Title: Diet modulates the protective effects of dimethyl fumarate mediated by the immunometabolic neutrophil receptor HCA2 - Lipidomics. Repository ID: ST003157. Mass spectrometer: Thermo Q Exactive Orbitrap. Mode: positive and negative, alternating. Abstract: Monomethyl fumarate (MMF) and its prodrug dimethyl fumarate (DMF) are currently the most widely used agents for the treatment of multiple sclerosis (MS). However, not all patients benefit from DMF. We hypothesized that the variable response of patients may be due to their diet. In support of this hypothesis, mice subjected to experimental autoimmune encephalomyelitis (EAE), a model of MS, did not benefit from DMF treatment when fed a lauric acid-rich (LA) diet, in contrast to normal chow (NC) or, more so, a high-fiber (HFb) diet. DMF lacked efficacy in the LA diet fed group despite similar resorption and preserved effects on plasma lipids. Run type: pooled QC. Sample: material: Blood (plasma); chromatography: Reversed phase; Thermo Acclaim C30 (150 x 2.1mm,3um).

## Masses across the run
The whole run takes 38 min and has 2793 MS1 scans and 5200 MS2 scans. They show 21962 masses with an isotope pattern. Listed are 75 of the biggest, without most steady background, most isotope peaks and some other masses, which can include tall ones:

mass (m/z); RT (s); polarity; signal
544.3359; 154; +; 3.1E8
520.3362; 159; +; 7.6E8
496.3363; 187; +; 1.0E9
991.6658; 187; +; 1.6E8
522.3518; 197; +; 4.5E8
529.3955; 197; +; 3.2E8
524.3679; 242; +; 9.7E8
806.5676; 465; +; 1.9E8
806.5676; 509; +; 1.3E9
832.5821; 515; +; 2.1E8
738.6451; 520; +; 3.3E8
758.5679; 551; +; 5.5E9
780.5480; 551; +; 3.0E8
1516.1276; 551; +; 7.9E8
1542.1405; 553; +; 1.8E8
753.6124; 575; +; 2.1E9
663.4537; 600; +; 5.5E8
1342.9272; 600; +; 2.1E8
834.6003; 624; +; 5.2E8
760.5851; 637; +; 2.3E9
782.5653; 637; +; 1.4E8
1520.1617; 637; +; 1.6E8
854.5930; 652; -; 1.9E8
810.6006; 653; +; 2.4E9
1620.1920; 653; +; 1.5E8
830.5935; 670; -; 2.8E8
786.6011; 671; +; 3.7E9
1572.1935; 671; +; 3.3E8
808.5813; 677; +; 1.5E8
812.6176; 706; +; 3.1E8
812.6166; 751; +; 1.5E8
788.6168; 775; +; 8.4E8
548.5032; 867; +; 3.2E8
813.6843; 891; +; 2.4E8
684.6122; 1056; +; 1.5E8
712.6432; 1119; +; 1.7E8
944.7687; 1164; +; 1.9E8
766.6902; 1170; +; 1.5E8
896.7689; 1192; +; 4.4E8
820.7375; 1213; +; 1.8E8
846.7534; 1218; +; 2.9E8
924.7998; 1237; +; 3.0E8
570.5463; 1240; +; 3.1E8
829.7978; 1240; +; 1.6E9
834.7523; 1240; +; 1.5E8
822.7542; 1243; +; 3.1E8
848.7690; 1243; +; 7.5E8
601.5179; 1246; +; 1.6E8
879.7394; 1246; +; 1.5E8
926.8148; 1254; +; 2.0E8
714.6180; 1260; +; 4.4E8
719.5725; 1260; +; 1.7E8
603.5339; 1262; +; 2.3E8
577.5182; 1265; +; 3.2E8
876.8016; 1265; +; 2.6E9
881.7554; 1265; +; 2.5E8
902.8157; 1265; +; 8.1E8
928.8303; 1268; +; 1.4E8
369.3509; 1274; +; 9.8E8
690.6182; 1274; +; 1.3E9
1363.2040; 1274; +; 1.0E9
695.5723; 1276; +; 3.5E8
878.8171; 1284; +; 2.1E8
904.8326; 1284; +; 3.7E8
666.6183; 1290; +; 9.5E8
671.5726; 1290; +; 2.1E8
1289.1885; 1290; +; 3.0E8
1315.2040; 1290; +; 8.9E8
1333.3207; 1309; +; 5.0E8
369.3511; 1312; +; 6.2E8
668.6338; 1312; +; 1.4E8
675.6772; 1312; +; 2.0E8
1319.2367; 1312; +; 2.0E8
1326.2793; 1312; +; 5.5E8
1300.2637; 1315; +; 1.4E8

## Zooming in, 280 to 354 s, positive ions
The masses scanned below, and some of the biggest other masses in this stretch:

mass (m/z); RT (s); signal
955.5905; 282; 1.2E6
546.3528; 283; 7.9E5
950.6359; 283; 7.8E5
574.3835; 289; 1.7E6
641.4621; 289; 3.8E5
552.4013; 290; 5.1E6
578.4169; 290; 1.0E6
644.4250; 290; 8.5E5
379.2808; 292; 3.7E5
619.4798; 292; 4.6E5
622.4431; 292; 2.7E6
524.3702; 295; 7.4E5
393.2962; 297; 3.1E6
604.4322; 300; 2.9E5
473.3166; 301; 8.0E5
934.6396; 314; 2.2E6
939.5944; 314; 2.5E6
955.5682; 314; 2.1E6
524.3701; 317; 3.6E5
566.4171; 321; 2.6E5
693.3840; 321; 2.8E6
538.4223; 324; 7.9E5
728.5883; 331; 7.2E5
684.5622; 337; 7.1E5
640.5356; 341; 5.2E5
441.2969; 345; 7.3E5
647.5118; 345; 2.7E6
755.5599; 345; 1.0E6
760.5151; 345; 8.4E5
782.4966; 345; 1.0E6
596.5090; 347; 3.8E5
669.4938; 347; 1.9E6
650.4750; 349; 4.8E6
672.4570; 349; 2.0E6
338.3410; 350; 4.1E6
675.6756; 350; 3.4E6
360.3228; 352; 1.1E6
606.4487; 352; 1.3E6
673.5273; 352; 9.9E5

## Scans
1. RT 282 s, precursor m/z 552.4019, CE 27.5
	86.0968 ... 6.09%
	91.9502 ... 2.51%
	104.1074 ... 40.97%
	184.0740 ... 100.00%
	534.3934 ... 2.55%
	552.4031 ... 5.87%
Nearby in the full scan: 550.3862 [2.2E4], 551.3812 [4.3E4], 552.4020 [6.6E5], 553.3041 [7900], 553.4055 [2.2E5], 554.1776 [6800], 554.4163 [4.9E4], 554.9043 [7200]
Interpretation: Fragments: 184.0740 C5H15NO4P+, 104.1074 C5H14NO+. lysophosphatidylcholine; LPC 20:0; C28H58NO7P; [M+H]+. Branching and the place of the chain on the backbone are not determined.

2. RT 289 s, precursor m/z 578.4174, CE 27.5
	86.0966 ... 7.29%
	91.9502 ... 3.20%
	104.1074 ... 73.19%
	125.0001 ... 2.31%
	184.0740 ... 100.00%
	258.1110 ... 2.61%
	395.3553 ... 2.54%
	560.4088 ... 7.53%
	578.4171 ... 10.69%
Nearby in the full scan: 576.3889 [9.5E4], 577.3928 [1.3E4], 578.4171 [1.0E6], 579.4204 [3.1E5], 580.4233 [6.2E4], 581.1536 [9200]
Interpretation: Peaks explained: 560.4088 C30H59NO6P+, 184.0740 C5H15NO4P+, 104.1074 C5H14NO+, 86.0966 C5H12N+. Level 3: LPC 22:1 | C30H60NO7P | [M+H]+.

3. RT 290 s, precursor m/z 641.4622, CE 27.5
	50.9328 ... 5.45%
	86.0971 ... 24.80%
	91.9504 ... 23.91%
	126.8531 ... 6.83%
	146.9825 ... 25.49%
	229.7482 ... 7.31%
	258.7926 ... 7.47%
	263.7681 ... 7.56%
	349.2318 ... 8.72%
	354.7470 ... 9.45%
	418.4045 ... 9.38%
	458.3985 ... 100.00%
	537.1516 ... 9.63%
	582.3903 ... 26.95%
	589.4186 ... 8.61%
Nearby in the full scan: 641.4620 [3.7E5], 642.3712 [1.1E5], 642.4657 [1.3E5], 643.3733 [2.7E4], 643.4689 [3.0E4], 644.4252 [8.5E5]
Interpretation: Fragments: 582.3903 C30H58NNaO6P+, 146.9825 C2H5NaO4P+. Ion C33H67N2NaO6P+, likely [M+Na]+ of C33H67N2O6P; structure open. Likely class: Sphingolipids.

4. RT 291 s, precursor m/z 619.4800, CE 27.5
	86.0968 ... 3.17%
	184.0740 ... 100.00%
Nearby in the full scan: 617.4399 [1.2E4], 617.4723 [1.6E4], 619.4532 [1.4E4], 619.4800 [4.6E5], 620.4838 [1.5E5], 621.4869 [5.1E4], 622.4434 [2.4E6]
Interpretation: Comes out with scan 3, and the two masses fit one molecule, C33H67N2O6P, as [M+Na]+ there and [M+H]+ here. Lipid: SM 28:1;O2 (C33H67N2O6P, [M+H]+).

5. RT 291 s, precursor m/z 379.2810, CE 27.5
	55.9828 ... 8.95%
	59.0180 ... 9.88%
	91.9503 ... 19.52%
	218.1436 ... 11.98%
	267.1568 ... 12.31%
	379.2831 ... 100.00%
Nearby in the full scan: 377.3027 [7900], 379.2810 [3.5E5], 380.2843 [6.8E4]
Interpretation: Best ion formula, uncertain: C21H40NaO4+.

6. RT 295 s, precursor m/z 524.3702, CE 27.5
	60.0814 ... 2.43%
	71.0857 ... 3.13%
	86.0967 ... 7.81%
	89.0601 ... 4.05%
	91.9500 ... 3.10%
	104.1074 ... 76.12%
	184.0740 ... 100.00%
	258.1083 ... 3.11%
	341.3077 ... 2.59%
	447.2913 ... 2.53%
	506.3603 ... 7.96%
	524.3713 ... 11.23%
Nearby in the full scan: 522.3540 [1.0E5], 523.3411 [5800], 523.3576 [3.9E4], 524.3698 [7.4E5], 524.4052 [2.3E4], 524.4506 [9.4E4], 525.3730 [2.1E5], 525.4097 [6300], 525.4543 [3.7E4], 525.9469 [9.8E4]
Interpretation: Fragments: 506.3603 C26H53NO6P+, 184.0740 C5H15NO4P+, 104.1074 C5H14NO+. Lipid: LPC 18:0 (C26H54NO7P, [M+H]+).

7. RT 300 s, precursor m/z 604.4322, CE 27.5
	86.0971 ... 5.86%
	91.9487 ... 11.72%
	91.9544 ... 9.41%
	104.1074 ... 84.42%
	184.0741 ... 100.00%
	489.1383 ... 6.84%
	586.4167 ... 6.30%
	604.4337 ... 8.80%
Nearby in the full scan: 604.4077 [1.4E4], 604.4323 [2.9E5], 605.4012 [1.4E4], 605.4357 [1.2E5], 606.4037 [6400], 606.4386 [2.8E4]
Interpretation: Level 3: LPC 24:2 | C32H62NO7P | [M+H]+.

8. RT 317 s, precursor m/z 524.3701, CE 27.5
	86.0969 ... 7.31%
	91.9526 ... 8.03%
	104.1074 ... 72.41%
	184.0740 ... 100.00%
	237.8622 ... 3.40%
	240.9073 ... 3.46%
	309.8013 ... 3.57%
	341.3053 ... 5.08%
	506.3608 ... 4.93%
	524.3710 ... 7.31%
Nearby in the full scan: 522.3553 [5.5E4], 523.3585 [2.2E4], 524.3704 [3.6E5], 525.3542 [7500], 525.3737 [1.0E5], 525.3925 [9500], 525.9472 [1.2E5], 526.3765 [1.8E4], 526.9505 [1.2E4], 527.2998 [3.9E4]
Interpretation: Fragments: 341.3053 C21H41O3+, 184.0740 C5H15NO4P+, 104.1074 C5H14NO+, 86.0969 C5H12N+. LPC 18:0, C26H54NO7P, [M+H]+; lysophosphatidylcholine by its class-specific fragments.

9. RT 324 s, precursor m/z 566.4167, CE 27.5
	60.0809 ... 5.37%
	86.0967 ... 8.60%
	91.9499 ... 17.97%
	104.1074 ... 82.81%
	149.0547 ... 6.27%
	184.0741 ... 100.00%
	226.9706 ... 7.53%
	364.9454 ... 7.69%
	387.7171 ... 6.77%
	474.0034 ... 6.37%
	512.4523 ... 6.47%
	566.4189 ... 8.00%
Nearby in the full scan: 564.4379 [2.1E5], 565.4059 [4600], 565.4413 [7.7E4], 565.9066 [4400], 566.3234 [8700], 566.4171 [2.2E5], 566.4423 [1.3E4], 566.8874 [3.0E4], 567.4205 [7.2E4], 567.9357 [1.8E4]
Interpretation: Assigned ions: 184.0741 C5H15NO4P+, 104.1074 C5H14NO+. LPC 21:0, C29H60NO7P, [M+H]+; lysophosphatidylcholine by its class-specific fragments.

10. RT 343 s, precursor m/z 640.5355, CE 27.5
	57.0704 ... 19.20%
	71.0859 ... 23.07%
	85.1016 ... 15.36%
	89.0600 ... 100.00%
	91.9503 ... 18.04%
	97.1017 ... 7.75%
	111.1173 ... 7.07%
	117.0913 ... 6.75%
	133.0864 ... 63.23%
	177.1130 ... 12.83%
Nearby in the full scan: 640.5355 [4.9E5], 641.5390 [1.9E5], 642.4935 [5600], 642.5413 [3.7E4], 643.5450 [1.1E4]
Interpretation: Assigned product ions: 85.1016 C6H13+, 71.0859 C5H11+, 57.0704 C4H9+. [M+NH4]+ of C34H70O9; a weak lead is CCCCCCCCCCCCCCCCCCOCCOCCOCCOCCOCCOCCOCCOCCO or something close to it. Likely class: Organooxygen compounds.

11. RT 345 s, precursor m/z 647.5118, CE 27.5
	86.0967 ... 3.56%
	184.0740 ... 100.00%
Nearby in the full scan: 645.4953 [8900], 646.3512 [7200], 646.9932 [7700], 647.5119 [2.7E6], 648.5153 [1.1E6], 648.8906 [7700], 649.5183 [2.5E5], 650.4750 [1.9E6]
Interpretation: Ion C35H72N2O6P+, likely [M+H]+ of C35H71N2O6P; structure open.

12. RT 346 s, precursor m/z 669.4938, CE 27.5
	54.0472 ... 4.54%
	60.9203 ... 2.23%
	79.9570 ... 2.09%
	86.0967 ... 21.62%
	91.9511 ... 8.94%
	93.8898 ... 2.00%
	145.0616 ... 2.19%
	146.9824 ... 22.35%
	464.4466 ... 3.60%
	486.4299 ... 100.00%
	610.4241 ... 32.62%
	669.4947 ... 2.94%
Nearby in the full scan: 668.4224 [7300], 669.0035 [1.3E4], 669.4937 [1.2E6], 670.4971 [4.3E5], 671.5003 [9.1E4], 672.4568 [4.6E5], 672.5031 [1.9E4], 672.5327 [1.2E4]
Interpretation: Appears at about the same time as scan 11, and the two masses fit one molecule, C35H71N2O6P, as [M+H]+ there and [M+Na]+ here. Neutral losses: C3H9N to 610.4241. Fragment formulas: 610.4241 C32H62NNaO6P+, 146.9824 C2H5NaO4P+, 86.0967 C5H12N+. A weak lead: SM 30:1;O2, C35H71N2O6P, [M+Na]+.

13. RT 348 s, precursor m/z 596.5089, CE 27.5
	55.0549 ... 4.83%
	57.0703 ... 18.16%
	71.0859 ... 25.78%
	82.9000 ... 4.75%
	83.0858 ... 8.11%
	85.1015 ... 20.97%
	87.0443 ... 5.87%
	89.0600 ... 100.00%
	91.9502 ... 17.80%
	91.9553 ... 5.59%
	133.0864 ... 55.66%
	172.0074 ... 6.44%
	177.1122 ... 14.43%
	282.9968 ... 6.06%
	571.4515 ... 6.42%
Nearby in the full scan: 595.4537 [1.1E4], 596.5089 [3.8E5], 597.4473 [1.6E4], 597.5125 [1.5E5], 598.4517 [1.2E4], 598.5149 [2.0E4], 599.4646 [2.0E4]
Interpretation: Fragment formulas: 87.0443 C4H7O2+, 85.1015 C6H13+, 83.0858 C6H11+, 71.0859 C5H11+, 57.0703 C4H9+, 55.0549 C4H7+. Ion C32H70NO8+, likely [M+NH4]+ of C32H66O8; structure open. Likely class: Organooxygen compounds.
Structure candidates for C32H66O8 [M+NH4]+, most likely first: CCCCCCCCCCCCCCCCCCOCCOCCOCCOCCOCCOCCOCCO: 49% | something else: 51%

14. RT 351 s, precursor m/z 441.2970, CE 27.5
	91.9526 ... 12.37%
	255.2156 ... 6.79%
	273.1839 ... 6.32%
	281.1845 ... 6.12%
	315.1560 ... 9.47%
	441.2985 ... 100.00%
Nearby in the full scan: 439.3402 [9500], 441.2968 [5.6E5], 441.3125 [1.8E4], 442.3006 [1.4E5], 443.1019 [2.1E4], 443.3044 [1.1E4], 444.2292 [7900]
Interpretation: Best ion formula, uncertain: C26H42NaO4+.

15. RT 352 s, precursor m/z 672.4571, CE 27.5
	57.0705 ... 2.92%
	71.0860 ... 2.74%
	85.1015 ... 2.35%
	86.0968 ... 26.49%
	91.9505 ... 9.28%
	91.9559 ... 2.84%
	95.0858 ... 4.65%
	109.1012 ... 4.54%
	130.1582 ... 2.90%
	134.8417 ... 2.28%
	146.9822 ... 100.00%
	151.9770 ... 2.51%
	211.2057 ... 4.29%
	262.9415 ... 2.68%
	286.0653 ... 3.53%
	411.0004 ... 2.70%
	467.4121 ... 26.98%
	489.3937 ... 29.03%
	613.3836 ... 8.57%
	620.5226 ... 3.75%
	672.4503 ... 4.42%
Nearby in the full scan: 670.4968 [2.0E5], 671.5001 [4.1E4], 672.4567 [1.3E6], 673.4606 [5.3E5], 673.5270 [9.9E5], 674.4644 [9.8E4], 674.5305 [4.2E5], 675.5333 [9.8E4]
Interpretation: [M+Na]+ of PC 26:0, C34H68NO8P.

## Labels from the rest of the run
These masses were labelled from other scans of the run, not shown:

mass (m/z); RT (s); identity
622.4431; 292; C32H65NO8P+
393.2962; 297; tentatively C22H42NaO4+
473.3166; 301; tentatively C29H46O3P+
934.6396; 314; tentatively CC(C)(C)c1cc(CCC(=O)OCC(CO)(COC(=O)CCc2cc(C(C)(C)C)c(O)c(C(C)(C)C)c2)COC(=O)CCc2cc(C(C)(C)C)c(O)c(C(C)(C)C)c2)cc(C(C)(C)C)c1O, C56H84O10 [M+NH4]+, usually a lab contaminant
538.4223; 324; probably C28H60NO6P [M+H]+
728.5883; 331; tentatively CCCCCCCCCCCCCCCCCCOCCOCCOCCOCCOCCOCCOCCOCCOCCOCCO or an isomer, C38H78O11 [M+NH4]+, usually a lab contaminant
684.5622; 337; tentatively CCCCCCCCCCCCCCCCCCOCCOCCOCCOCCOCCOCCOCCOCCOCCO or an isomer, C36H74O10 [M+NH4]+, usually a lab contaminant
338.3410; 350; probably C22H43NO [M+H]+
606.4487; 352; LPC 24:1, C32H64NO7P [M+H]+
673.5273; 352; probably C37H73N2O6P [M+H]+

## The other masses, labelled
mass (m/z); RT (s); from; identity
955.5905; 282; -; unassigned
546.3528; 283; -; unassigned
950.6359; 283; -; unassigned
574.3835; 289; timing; probably [M+Na]+ of the molecule that gives 552.4013 (LPC 20:0)
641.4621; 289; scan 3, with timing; probably [M+Na]+ of the molecule that gives 619.4798 (SM 28:1;O2)
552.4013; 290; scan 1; LPC 20:0, C28H58NO7P [M+H]+
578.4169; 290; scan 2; LPC 22:1, C30H60NO7P [M+H]+
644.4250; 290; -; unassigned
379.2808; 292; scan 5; tentatively C21H40NaO4+
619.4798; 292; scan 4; SM 28:1;O2, C33H67N2O6P [M+H]+
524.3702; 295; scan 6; LPC 18:0, C26H54NO7P [M+H]+
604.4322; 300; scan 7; LPC 24:2, C32H62NO7P [M+H]+
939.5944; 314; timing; probably [M+Na]+ of the molecule that gives 934.6396 (C56H84O10), usually a lab contaminant
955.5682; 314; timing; probably [M+K]+ of the molecule that gives 934.6396 (C56H84O10), usually a lab contaminant
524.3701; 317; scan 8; LPC 18:0, C26H54NO7P [M+H]+
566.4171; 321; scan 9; LPC 21:0, C29H60NO7P [M+H]+
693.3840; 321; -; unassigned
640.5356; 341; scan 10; tentatively CCCCCCCCCCCCCCCCCCOCCOCCOCCOCCOCCOCCOCCOCCO or an isomer, C34H70O9 [M+NH4]+, usually a lab contaminant
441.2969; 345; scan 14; tentatively C26H42NaO4+
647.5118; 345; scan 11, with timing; probably [M+H]+ of the molecule that gives 669.4938 (tentatively SM 30:1;O2)
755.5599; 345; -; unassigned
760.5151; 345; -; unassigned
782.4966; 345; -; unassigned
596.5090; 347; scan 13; probably C32H66O8 [M+NH4]+
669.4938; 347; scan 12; tentatively SM 30:1;O2, C35H71N2O6P [M+Na]+
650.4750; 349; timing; probably [M+H]+ of the molecule that gives 672.4570 (PC 26:0)
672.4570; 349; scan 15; PC 26:0, C34H68NO8P [M+Na]+
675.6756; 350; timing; probably [2M+H]+ of the molecule that gives 338.3410 (C22H43NO)
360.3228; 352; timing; probably [M+Na]+ of the molecule that gives 338.3410 (C22H43NO)

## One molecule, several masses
- At 290 s, 2 masses probably come from one molecule, LPC 20:0 (C28H58NO7P): 552.4013 [M+H]+ and 574.3835 [M+Na]+.
- At 292 s, 2 masses probably come from one molecule, SM 28:1;O2 (C33H67N2O6P): 619.4798 [M+H]+ and 641.4621 [M+Na]+.
- At 314 s, 3 masses probably come from one molecule, tentatively CC(C)(C)c1cc(CCC(=O)OCC(CO)(COC(=O)CCc2cc(C(C)(C)C)c(O)c(C(C)(C)C)c2)COC(=O)CCc2cc(C(C)(C)C)c(O)c(C(C)(C)C)c2)cc(C(C)(C)C)c1O (C56H84O10), usually a lab contaminant: 934.6396 [M+NH4]+, 939.5944 [M+Na]+ and 955.5682 [M+K]+.
- At 347 s, 2 masses probably come from one molecule, tentatively SM 30:1;O2 (C35H71N2O6P): 669.4938 [M+Na]+ and 647.5118 [M+H]+.
- At 349 s, 2 masses probably come from one molecule, PC 26:0 (C34H68NO8P): 672.4570 [M+Na]+ and 650.4750 [M+H]+.
- At 350 s, 3 masses probably come from one molecule, C22H43NO: 338.3410 [M+H]+, 360.3228 [M+Na]+ and 675.6756 [2M+H]+.